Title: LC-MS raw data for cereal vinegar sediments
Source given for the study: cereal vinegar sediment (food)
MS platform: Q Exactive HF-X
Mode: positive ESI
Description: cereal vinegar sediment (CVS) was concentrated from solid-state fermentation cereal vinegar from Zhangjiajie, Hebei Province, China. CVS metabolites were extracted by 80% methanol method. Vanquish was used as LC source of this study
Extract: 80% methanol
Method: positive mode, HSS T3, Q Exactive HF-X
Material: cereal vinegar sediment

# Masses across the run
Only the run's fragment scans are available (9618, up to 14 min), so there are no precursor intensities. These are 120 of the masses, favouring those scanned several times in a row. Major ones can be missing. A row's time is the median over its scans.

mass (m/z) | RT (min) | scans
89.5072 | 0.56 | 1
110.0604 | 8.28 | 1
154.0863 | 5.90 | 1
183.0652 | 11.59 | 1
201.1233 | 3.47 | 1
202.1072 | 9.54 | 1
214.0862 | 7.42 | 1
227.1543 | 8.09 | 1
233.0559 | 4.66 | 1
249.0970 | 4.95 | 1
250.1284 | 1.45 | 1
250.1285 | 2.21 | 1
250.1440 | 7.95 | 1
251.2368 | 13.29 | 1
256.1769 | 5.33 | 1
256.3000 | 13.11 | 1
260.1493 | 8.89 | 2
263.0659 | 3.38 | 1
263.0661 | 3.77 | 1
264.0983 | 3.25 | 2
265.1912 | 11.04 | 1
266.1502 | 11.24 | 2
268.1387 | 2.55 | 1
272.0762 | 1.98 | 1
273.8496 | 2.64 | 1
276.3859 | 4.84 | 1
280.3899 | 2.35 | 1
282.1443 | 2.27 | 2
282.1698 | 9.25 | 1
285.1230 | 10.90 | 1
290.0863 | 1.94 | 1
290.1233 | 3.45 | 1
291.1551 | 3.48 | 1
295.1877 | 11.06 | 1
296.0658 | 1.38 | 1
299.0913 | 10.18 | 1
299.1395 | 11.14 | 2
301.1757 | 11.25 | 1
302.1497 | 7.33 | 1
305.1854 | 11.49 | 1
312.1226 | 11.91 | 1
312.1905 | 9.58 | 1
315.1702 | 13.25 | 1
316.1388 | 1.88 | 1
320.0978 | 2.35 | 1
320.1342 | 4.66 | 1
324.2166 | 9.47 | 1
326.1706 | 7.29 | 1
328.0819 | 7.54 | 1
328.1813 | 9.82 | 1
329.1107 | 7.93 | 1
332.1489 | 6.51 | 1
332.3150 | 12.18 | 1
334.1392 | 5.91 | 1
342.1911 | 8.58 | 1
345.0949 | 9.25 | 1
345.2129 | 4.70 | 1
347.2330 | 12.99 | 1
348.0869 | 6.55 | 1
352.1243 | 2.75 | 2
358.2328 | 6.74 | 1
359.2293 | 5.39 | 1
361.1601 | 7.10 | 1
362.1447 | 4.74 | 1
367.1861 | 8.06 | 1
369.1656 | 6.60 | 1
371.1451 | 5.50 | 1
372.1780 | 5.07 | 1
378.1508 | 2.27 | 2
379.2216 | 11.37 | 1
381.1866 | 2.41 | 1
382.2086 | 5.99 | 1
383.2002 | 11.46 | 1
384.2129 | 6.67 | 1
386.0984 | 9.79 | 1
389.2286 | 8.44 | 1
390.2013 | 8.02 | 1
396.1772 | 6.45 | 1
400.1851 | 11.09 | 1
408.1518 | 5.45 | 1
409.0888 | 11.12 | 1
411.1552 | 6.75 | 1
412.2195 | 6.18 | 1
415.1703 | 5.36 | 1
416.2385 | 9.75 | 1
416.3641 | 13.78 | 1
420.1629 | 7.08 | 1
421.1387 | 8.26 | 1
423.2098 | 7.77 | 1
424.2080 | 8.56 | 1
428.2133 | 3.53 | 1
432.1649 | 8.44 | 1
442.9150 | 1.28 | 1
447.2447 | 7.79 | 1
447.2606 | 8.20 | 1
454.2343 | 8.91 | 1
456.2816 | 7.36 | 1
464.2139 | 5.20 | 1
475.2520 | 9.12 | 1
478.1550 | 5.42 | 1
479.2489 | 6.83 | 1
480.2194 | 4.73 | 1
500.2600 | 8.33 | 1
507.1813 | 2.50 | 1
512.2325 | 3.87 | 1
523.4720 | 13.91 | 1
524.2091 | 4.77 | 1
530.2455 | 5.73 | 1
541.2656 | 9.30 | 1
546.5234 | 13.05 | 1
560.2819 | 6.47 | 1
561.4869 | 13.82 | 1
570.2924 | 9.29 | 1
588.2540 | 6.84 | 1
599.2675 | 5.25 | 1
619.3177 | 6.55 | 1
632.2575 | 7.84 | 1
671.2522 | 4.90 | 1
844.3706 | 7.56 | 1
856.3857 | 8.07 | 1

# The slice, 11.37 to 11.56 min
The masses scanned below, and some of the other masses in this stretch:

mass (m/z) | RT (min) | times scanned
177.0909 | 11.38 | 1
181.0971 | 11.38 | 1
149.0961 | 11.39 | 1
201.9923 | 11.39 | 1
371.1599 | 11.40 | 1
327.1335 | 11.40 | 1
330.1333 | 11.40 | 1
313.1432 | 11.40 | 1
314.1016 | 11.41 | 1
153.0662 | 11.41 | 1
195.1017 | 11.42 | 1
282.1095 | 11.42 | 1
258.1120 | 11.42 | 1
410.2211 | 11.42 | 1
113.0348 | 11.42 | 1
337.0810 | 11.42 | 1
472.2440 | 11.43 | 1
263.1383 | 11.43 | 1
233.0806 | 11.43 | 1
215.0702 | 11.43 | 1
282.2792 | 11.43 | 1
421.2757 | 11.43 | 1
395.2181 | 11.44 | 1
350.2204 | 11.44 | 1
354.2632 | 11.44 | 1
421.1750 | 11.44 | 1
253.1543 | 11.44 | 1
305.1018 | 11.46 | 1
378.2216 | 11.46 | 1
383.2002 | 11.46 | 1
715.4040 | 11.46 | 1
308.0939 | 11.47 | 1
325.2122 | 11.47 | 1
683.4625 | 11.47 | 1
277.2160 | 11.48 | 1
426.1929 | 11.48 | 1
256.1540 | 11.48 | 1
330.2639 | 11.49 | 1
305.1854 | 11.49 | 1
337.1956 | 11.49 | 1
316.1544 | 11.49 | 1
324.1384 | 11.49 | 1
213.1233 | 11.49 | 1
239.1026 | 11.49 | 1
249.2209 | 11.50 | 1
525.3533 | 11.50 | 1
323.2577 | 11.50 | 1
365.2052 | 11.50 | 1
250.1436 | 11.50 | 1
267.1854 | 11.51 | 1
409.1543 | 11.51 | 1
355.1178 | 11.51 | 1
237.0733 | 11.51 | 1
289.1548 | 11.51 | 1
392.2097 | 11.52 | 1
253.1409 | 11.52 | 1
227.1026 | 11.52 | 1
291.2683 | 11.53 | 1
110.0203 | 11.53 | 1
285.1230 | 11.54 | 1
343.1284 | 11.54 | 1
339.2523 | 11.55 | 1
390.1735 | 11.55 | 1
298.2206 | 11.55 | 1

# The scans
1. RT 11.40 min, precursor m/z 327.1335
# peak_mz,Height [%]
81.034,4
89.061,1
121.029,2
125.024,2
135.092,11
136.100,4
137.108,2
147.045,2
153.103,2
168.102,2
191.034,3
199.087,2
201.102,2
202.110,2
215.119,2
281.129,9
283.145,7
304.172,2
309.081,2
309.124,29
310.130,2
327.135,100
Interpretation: C18H19N2O4+; most likely C18H18N2O4 as [M+H]+. No structure assigned. Estimated probability 0.82.
Peak assignments: m/z 327.135 C18H19N2O4+ precursor | m/z 309.124 C18H17N2O3+ loss of H2O | m/z 283.145 C17H19N2O2+ loss of CO2 | m/z 281.129 C17H17N2O2+ loss of CH2O2 | m/z 215.119 C13H15N2O+ | m/z 199.087 C12H11N2O+ | m/z 191.034 C10H7O4+ | m/z 168.102 C9H14NO2+ | m/z 153.103 C8H13N2O+ | m/z 147.045 C9H7O2+ | m/z 137.108 C8H13N2+ | m/z 136.100 C8H12N2+• | m/z 135.092 C8H11N2+ | m/z 125.024 C6H5O3+ | m/z 121.029 C7H5O2+ | m/z 81.034 C5H5O+

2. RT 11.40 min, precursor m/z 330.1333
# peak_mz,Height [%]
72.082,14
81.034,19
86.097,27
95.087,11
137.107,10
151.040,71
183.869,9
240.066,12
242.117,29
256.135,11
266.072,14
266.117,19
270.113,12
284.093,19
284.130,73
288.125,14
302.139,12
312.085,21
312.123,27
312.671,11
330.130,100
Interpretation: Losses from the precursor: H2O to 312.123, C2H2O to 288.125, CH2O2 to 284.130, C2H6O to 284.093. Small ions: 86.097 C5H12N+, 81.034 C5H5O+, 72.082 C4H10N+. Possible markers: 86.097 (leucine or isoleucine immonium). Formula: undetermined. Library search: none.

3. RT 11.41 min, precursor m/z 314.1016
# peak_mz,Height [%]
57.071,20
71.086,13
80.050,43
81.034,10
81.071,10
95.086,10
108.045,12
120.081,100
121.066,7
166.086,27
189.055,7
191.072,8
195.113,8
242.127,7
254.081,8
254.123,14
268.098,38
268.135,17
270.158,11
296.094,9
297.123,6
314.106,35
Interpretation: C17H16NO5+; most likely C17H15NO5 as [M+H]+. No structure assigned. Estimated probability 0.70. Likely class: Carboxylic acids and derivatives.
Peak assignments: m/z 314.106 C17H16NO5+ precursor | m/z 268.098 C16H14NO3+ loss of CH2O2 | m/z 191.072 C11H11O3+ | m/z 189.055 C11H9O3+ | m/z 166.086 C9H12NO2+ | m/z 121.066 C8H9O+ | m/z 120.081 C8H10N+ | m/z 108.045 C6H6NO+ | m/z 95.086 C7H11+ | m/z 81.071 C6H9+ | m/z 81.034 C5H5O+ | m/z 80.050 C5H6N+ | m/z 57.071 C4H9+

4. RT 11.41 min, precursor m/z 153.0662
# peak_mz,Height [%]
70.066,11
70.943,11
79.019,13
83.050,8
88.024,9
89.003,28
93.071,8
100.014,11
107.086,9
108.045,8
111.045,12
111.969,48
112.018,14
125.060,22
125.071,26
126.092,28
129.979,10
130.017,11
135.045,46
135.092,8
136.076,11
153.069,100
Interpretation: Losses from the precursor: CO to 125.071, CH3NO to 108.045. Small ions: 125.071 C6H9N2O+, 125.060 C7H9O2+, 111.045 C6H7O2+, 108.045 C6H6NO+, 83.050 C5H7O+, 79.019 C5H3O+, 70.066 C4H8N+. Possible markers: 70.066 (proline immonium). Formula: undetermined. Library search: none.

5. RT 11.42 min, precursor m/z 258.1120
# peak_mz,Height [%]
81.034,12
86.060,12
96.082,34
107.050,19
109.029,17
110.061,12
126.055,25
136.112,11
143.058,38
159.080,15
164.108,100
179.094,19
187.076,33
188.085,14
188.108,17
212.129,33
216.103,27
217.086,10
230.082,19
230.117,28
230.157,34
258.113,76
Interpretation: The ion is C15H16NO3+. Estimated probability 0.99.
Peak assignments: m/z 258.113 C15H16NO3+ precursor | m/z 230.082 C13H12NO3+ loss of C2H4 | m/z 217.086 C13H13O3+ loss of C2H3N | m/z 216.103 C13H14NO2+ loss of C2H2O | m/z 188.108 C12H14NO+ loss of C3H2O2 | m/z 188.085 C12H12O2+• | m/z 187.076 C12H11O2+ loss of C3H5NO | m/z 179.094 C10H13NO2+• | m/z 159.080 C11H11O+ loss of C4H5NO2 | m/z 126.055 C6H8NO2+ | m/z 110.061 C6H8NO+ | m/z 109.029 C6H5O2+ | m/z 107.050 C7H7O+ | m/z 96.082 C6H10N+ | m/z 86.060 C4H8NO+ | m/z 81.034 C5H5O+

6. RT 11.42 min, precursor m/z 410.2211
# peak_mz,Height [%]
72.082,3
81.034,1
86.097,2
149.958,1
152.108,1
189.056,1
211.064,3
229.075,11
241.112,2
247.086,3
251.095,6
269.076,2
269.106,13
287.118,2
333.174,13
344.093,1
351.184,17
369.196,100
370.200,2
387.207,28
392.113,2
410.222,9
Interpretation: Candidate ion formulas, none certain: C18H36NO7S+ 0.11. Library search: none.

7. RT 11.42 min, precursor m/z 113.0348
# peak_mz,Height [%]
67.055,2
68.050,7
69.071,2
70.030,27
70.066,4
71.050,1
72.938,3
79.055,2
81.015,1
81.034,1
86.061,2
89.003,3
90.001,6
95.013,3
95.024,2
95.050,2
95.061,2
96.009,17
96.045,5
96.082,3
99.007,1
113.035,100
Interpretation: [M+H]+ of C4H4N2O2; best candidate, uncertain: Uracil, O=c1cc[nH]c(=O)[nH]1. Estimated probability 0.50. Likely class: Diazines.
Peak assignments: m/z 113.035 C4H5N2O2+ precursor | m/z 96.009 C4H2NO2+ loss of NH3 | m/z 95.024 C4H3N2O+ loss of H2O | m/z 70.030 C3H4NO+ loss of HNCO
Chance of each structure for C4H4N2O2 [M+H]+: 50% Uracil, O=c1cc[nH]c(=O)[nH]1 | 50% something else

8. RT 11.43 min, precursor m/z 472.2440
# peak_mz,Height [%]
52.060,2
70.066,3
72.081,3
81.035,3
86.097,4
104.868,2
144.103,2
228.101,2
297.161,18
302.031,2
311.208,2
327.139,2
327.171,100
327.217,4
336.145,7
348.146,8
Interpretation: Candidate ion formulas, none certain: C25H34N3O6+ 0.47. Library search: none.

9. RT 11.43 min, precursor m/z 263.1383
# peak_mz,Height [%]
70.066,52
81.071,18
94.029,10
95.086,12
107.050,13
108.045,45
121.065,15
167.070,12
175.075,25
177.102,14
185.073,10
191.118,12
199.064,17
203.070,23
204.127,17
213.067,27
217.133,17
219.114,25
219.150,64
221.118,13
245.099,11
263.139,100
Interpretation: Losses from the precursor: CO2 to 219.150, CH2O2 to 217.133. Candidate ion formulas, none certain: C14H19N2O3+ 0.85. The first would be C14H18N2O3 as [M+H]+. If C14H19N2O3+: assigned product ions: 221.118 C13H17O3+, 219.150 C13H19N2O+, 219.114 C12H15N2O2+, 203.070 C12H11O3+, 177.102 C10H13N2O+, 175.075 C11H11O2+, 167.070 C9H11O3+, 121.065 C8H9O+, 108.045 C6H6NO+, 107.050 C7H7O+, 95.086 C7H11+, 94.029 C5H4NO+, 81.071 C6H9+, 70.066 C4H8N+. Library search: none.

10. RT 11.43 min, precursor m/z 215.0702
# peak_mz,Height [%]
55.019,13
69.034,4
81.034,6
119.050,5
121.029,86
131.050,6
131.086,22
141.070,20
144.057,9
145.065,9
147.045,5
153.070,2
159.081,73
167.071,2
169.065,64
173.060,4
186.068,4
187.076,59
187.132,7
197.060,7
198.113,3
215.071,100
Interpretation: The ion is C13H11O3+. Estimated probability 1.00.
Peak assignments: m/z 215.071 C13H11O3+ precursor | m/z 197.060 C13H9O2+ loss of H2O | m/z 187.076 C12H11O2+ loss of CO | m/z 173.060 C11H9O2+ loss of C2H2O | m/z 169.065 C12H9O+ loss of CH2O2 | m/z 159.081 C11H11O+ loss of C2O2 | m/z 147.045 C9H7O2+ loss of C4H4O | m/z 145.065 C10H9O+ loss of C3H2O2 | m/z 144.057 C10H8O+• | m/z 141.070 C11H9+ loss of C2H2O3 | m/z 131.086 C10H11+ loss of C3O3 | m/z 131.050 C9H7O+ loss of C4H4O2 | m/z 121.029 C7H5O2+ loss of C6H6O | m/z 119.050 C8H7O+ loss of C5H4O2 | m/z 81.034 C5H5O+ | m/z 69.034 C4H5O+ | m/z 55.019 C3H3O+

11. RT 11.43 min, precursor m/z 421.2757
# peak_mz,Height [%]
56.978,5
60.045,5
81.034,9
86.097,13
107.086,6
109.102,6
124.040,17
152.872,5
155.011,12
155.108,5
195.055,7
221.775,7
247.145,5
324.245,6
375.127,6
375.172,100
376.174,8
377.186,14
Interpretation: Small ions: 124.040 C6H6NO2+, 109.102 C8H13+, 107.086 C8H11+, 86.097 C5H12N+, 81.034 C5H5O+. Formula: undetermined. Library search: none.

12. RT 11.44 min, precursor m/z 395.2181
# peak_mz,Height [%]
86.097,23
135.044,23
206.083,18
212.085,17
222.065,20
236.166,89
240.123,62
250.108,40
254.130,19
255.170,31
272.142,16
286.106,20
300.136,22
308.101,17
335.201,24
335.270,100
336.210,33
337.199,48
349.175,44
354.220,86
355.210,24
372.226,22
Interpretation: Small ions: 86.097 C5H12N+. Possible markers: 86.097 (leucine or isoleucine immonium). Formula: undetermined. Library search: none.

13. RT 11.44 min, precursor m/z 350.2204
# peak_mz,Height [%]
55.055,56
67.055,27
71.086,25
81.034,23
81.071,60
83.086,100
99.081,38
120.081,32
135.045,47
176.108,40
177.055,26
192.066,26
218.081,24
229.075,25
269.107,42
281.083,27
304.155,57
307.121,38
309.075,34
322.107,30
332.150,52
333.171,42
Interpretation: Small ions: 120.081 C8H10N+, 99.081 C6H11O+, 83.086 C6H11+, 81.071 C6H9+, 81.034 C5H5O+, 71.086 C5H11+, 67.055 C5H7+, 55.055 C4H7+. Possible markers: 120.081 (phenylalanine immonium). Formula: undetermined. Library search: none.

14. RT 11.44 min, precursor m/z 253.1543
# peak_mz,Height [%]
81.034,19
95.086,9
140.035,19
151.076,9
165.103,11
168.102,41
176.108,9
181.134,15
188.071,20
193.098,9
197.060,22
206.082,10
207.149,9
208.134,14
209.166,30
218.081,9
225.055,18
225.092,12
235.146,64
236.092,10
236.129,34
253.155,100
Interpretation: The ion is C13H21N2O3+. Estimated probability 0.93.
Peak assignments: m/z 253.155 C13H21N2O3+ precursor | m/z 236.129 C13H18NO3+ loss of NH3 | m/z 235.146 C13H19N2O2+ loss of H2O | m/z 209.166 C12H21N2O+ loss of CO2 | m/z 208.134 C12H18NO2+ loss of CH3NO | m/z 193.098 C10H13N2O2+ loss of C3H8O | m/z 181.134 C10H17N2O+ loss of C3H4O2 | m/z 176.108 C11H14NO+ loss of C2H7NO2 | m/z 168.102 C9H14NO2+ loss of C4H7NO | m/z 165.103 C9H13N2O+ loss of C4H8O2 | m/z 151.076 C9H11O2+ | m/z 140.035 C6H6NO3+ | m/z 95.086 C7H11+ | m/z 81.034 C5H5O+

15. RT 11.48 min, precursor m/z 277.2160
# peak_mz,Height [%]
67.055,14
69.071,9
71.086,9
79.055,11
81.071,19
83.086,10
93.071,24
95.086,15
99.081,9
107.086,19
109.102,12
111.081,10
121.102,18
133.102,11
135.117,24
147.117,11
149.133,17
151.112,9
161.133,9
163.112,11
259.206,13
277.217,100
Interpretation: The ion is C18H29O2+. Estimated probability 1.00.
Peak assignments: m/z 277.217 C18H29O2+ precursor | m/z 259.206 C18H27O+ loss of H2O | m/z 163.112 C11H15O+ | m/z 161.133 C12H17+ | m/z 151.112 C10H15O+ | m/z 149.133 C11H17+ | m/z 147.117 C11H15+ | m/z 135.117 C10H15+ | m/z 133.102 C10H13+ | m/z 121.102 C9H13+ | m/z 111.081 C7H11O+ | m/z 109.102 C8H13+ | m/z 107.086 C8H11+ | m/z 99.081 C6H11O+ | m/z 95.086 C7H11+ | m/z 93.071 C7H9+ | m/z 83.086 C6H11+ | m/z 81.071 C6H9+ | m/z 79.055 C6H7+ | m/z 71.086 C5H11+ | m/z 69.071 C5H9+ | m/z 67.055 C5H7+

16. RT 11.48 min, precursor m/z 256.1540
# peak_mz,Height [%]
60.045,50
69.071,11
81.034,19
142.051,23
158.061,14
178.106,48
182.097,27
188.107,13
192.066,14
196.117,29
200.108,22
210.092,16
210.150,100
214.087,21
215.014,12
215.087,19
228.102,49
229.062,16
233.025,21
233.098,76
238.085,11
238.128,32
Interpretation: C13H22NO4+; most likely C13H21NO4 as [M+H]+. No structure assigned.

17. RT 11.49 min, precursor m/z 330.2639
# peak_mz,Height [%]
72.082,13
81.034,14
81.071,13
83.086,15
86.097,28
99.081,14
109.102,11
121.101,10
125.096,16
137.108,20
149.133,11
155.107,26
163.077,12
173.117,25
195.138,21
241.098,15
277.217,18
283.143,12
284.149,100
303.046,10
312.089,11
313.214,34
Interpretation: The ion is C18H36NO4+. Estimated probability 0.99.
Peak assignments: m/z 277.217 C18H29O2+ loss of 2 H2O + NH3 | m/z 173.117 C9H17O3+ | m/z 163.077 C10H11O2+ | m/z 155.107 C9H15O2+ | m/z 149.133 C11H17+ | m/z 125.096 C8H13O+ | m/z 121.101 C9H13+ | m/z 109.102 C8H13+ | m/z 99.081 C6H11O+ | m/z 83.086 C6H11+ | m/z 81.071 C6H9+ | m/z 81.034 C5H5O+

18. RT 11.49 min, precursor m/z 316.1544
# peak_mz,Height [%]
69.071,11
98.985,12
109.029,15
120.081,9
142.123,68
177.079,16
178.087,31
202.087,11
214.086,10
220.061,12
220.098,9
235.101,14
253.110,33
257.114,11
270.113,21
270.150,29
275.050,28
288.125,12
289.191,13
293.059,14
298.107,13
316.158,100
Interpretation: The ion is C18H22NO4+. Estimated probability 0.97.
Peak assignments: m/z 316.158 C18H22NO4+ precursor | m/z 288.125 C16H18NO4+ loss of C2H4 | m/z 270.150 C17H20NO2+ loss of CH2O2 | m/z 270.113 C16H16NO3+ loss of C2H6O | m/z 235.101 C16H13NO+• | m/z 220.098 C12H14NO3+ loss of C6H8O | m/z 220.061 C11H10NO4+ loss of C7H12 | m/z 202.087 C12H12NO2+ | m/z 178.087 C10H12NO2+ | m/z 177.079 C10H11NO2+• | m/z 142.123 C8H16NO+ | m/z 120.081 C8H10N+ | m/z 109.029 C6H5O2+ | m/z 69.071 C5H9+
Chance of each structure: 6% Seneciphylline, C=C1CC(=CC)C(=O)OC2CCN3CC=C(COC(=O)C1(C)O)C23 as [M+H-H2O]+ | 5% Norreticuline, COc1ccc(CC2NCCc3cc(OC)c(O)cc32)cc1O as [M+H]+ | 89% something else

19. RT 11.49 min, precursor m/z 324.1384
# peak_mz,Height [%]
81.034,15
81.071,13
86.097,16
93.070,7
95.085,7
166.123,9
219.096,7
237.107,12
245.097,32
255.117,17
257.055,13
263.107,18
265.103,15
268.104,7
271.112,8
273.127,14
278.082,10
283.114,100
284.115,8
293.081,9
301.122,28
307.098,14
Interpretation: Candidate ion formulas, none certain: C23H18NO+ 0.57. If C23H18NO+: fragments: 283.114 C21H15O+, 265.103 C21H13+, 255.117 C20H15+, 245.097 C18H13O+, 93.070 C7H9+, 81.071 C6H9+, 81.034 C5H5O+. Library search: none.

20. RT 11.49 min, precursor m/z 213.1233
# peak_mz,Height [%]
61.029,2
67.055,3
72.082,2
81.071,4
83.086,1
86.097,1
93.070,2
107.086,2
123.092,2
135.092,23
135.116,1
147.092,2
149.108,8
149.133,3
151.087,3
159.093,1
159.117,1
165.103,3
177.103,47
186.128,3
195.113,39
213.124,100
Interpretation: The ion is C10H17N2O3+. Estimated probability 1.00. Likely class: Diazines.
Peak assignments: m/z 213.124 C10H17N2O3+ precursor | m/z 195.113 C10H15N2O2+ loss of H2O | m/z 177.103 C10H13N2O+ loss of 2 H2O | m/z 165.103 C9H13N2O+ loss of CH4O2 | m/z 151.087 C8H11N2O+ loss of C2H6O2 | m/z 149.108 C9H13N2+ loss of CH2O2 + H2O | m/z 147.092 C9H11N2+ | m/z 135.092 C8H11N2+ loss of C2H6O3 | m/z 93.070 C7H9+ | m/z 81.071 C6H9+ | m/z 72.082 C4H10N+ | m/z 67.055 C5H7+

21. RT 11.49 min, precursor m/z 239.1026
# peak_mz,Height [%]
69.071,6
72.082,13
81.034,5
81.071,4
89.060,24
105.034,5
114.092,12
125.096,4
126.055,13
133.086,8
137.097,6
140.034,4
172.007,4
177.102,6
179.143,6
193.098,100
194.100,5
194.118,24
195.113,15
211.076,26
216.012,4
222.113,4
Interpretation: C11H15N2O4+; most likely C11H14N2O4 as [M+H]+. No structure assigned. Estimated probability 0.94. Likely class: Carboxylic acids and derivatives.
Peak assignments: m/z 195.113 C10H15N2O2+ loss of CO2 | m/z 193.098 C10H13N2O2+ loss of CH2O2 | m/z 140.034 C6H6NO3+ loss of C5H9NO | m/z 137.097 C9H13O+ | m/z 126.055 C6H8NO2+ | m/z 125.096 C8H13O+ | m/z 114.092 C6H12NO+ | m/z 105.034 C7H5O+ | m/z 89.060 C4H9O2+ | m/z 81.034 C5H5O+ | m/z 72.082 C4H10N+ | m/z 69.071 C5H9+

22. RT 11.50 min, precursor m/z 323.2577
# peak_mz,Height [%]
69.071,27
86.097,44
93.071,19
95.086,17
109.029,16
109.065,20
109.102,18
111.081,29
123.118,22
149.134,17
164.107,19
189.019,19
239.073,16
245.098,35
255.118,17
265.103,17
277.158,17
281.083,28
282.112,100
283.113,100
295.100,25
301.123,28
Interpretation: Small ions: 149.134 C11H17+, 123.118 C9H15+, 111.081 C7H11O+, 109.102 C8H13+, 109.065 C7H9O+, 109.029 C6H5O2+, 95.086 C7H11+, 93.071 C7H9+, 86.097 C5H12N+, 69.071 C5H9+. Possible markers: 86.097 (leucine or isoleucine immonium). Formula: undetermined. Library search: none.

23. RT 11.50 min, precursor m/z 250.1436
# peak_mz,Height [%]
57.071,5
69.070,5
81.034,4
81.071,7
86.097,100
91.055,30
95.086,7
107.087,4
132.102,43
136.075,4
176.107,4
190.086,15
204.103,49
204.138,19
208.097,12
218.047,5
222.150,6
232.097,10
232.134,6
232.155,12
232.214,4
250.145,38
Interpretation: The ion is C14H20NO3+. Estimated probability 1.00.
Peak assignments: m/z 250.145 C14H20NO3+ precursor | m/z 232.134 C14H18NO2+ loss of H2O | m/z 222.150 C13H20NO2+ loss of CO | m/z 208.097 C11H14NO3+ loss of C3H6 | m/z 204.103 C12H14NO2+ loss of C2H6O | m/z 190.086 C11H12NO2+ loss of C3H8O | m/z 176.107 C11H14NO+ loss of C3H6O2 | m/z 132.102 C6H14NO2+ | m/z 107.087 C8H11+ | m/z 95.086 C7H11+ | m/z 91.055 C7H7+ | m/z 86.097 C5H12N+ | m/z 81.071 C6H9+ | m/z 81.034 C5H5O+ | m/z 69.070 C5H9+ | m/z 57.071 C4H9+

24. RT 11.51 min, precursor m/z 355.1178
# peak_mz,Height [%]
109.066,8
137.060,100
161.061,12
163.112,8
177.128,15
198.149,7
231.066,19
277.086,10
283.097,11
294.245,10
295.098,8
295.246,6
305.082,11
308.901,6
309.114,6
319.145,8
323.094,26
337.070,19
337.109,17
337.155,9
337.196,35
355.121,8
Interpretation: C20H19O6+; most likely C20H18O6 as [M+H]+. No structure assigned. Estimated probability 0.93.
Peak assignments: m/z 355.121 C20H19O6+ precursor | m/z 337.109 C20H17O5+ loss of H2O | m/z 323.094 C19H15O5+ loss of CH4O | m/z 309.114 C19H17O4+ loss of CH2O2 | m/z 305.082 C19H13O4+ | m/z 295.098 C18H15O4+ loss of C2H4O2 | m/z 283.097 C17H15O4+ loss of C3H4O2 | m/z 231.066 C13H11O4+ | m/z 161.061 C10H9O2+ | m/z 137.060 C8H9O2+ | m/z 109.066 C7H9O+

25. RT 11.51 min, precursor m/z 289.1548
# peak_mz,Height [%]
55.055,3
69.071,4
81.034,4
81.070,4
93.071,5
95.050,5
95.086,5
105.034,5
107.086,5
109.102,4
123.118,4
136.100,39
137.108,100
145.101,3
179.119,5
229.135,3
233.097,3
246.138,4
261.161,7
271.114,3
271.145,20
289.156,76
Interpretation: Ion formula probably C16H21N2O3+. Estimated probability 0.63.
Peak assignments: m/z 289.156 C16H21N2O3+ precursor | m/z 271.145 C16H19N2O2+ loss of H2O | m/z 261.161 C15H21N2O2+ loss of CO | m/z 179.119 C10H15N2O+ | m/z 137.108 C8H13N2+ | m/z 136.100 C8H12N2+• | m/z 109.102 C8H13+ | m/z 107.086 C8H11+ | m/z 105.034 C7H5O+ | m/z 95.086 C7H11+ | m/z 95.050 C6H7O+ | m/z 93.071 C7H9+ | m/z 81.070 C6H9+

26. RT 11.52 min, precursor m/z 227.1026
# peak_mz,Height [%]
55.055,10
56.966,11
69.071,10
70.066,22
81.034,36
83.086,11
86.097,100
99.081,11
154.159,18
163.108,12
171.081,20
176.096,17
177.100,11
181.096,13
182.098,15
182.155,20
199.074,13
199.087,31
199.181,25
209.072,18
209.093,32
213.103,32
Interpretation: Ion formula probably C10H15N2O4+. This scan alone may not settle the call.

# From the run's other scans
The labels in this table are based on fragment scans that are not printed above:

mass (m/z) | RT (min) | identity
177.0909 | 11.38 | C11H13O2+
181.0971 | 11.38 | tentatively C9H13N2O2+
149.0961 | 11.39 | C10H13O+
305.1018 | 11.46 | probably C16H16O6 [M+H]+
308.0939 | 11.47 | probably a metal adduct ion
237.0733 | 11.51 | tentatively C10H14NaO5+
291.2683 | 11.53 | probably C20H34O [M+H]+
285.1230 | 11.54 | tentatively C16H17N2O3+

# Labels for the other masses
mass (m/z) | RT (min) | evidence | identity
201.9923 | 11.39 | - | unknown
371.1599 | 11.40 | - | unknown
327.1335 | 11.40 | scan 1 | probably C18H18N2O4 [M+H]+
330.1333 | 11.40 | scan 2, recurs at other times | unknown (perhaps background, or a peak's tail)
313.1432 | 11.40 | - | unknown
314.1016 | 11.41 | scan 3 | probably C17H15NO5 [M+H]+
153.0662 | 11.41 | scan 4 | unknown
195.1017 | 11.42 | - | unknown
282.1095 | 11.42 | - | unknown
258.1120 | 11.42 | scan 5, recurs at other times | C15H16NO3+ (perhaps background, or a peak's tail)
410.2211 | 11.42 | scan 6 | unknown
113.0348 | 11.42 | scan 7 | tentatively Uracil, C4H4N2O2 [M+H]+
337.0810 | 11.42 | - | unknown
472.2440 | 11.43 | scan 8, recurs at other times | unknown (perhaps background, or a peak's tail)
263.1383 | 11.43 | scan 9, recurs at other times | unknown (perhaps background, or a peak's tail)
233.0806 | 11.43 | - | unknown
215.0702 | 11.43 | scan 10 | C13H11O3+
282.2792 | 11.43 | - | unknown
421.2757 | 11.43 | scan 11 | unknown
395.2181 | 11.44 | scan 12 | unknown
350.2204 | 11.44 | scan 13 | unknown
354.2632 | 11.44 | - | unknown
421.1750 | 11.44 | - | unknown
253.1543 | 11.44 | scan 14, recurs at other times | C13H21N2O3+ (perhaps background, or a peak's tail)
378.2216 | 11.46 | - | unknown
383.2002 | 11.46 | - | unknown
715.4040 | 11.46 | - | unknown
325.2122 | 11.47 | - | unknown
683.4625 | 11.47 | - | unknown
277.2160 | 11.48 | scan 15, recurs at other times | C18H29O2+ (perhaps background, or a peak's tail)
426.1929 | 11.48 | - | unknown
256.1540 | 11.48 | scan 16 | probably C13H21NO4 [M+H]+
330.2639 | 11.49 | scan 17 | C18H36NO4+
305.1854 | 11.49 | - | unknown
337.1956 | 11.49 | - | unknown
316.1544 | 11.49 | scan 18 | C18H22NO4+
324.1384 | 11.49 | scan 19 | unknown
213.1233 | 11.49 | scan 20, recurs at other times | C10H17N2O3+ (perhaps background, or a peak's tail)
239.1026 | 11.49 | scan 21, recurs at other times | probably C11H14N2O4 [M+H]+ (perhaps background, or a peak's tail)
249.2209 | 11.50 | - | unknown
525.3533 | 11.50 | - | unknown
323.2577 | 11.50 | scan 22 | unknown
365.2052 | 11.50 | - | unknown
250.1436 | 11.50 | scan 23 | C14H20NO3+
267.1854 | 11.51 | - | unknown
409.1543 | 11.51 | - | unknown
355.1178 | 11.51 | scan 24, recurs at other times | probably C20H18O6 [M+H]+ (perhaps background, or a peak's tail)
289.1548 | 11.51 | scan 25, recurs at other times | tentatively C16H21N2O3+ (perhaps background, or a peak's tail)
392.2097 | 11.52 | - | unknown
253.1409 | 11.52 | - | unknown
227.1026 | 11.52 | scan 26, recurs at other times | tentatively C10H15N2O4+ (perhaps background, or a peak's tail)
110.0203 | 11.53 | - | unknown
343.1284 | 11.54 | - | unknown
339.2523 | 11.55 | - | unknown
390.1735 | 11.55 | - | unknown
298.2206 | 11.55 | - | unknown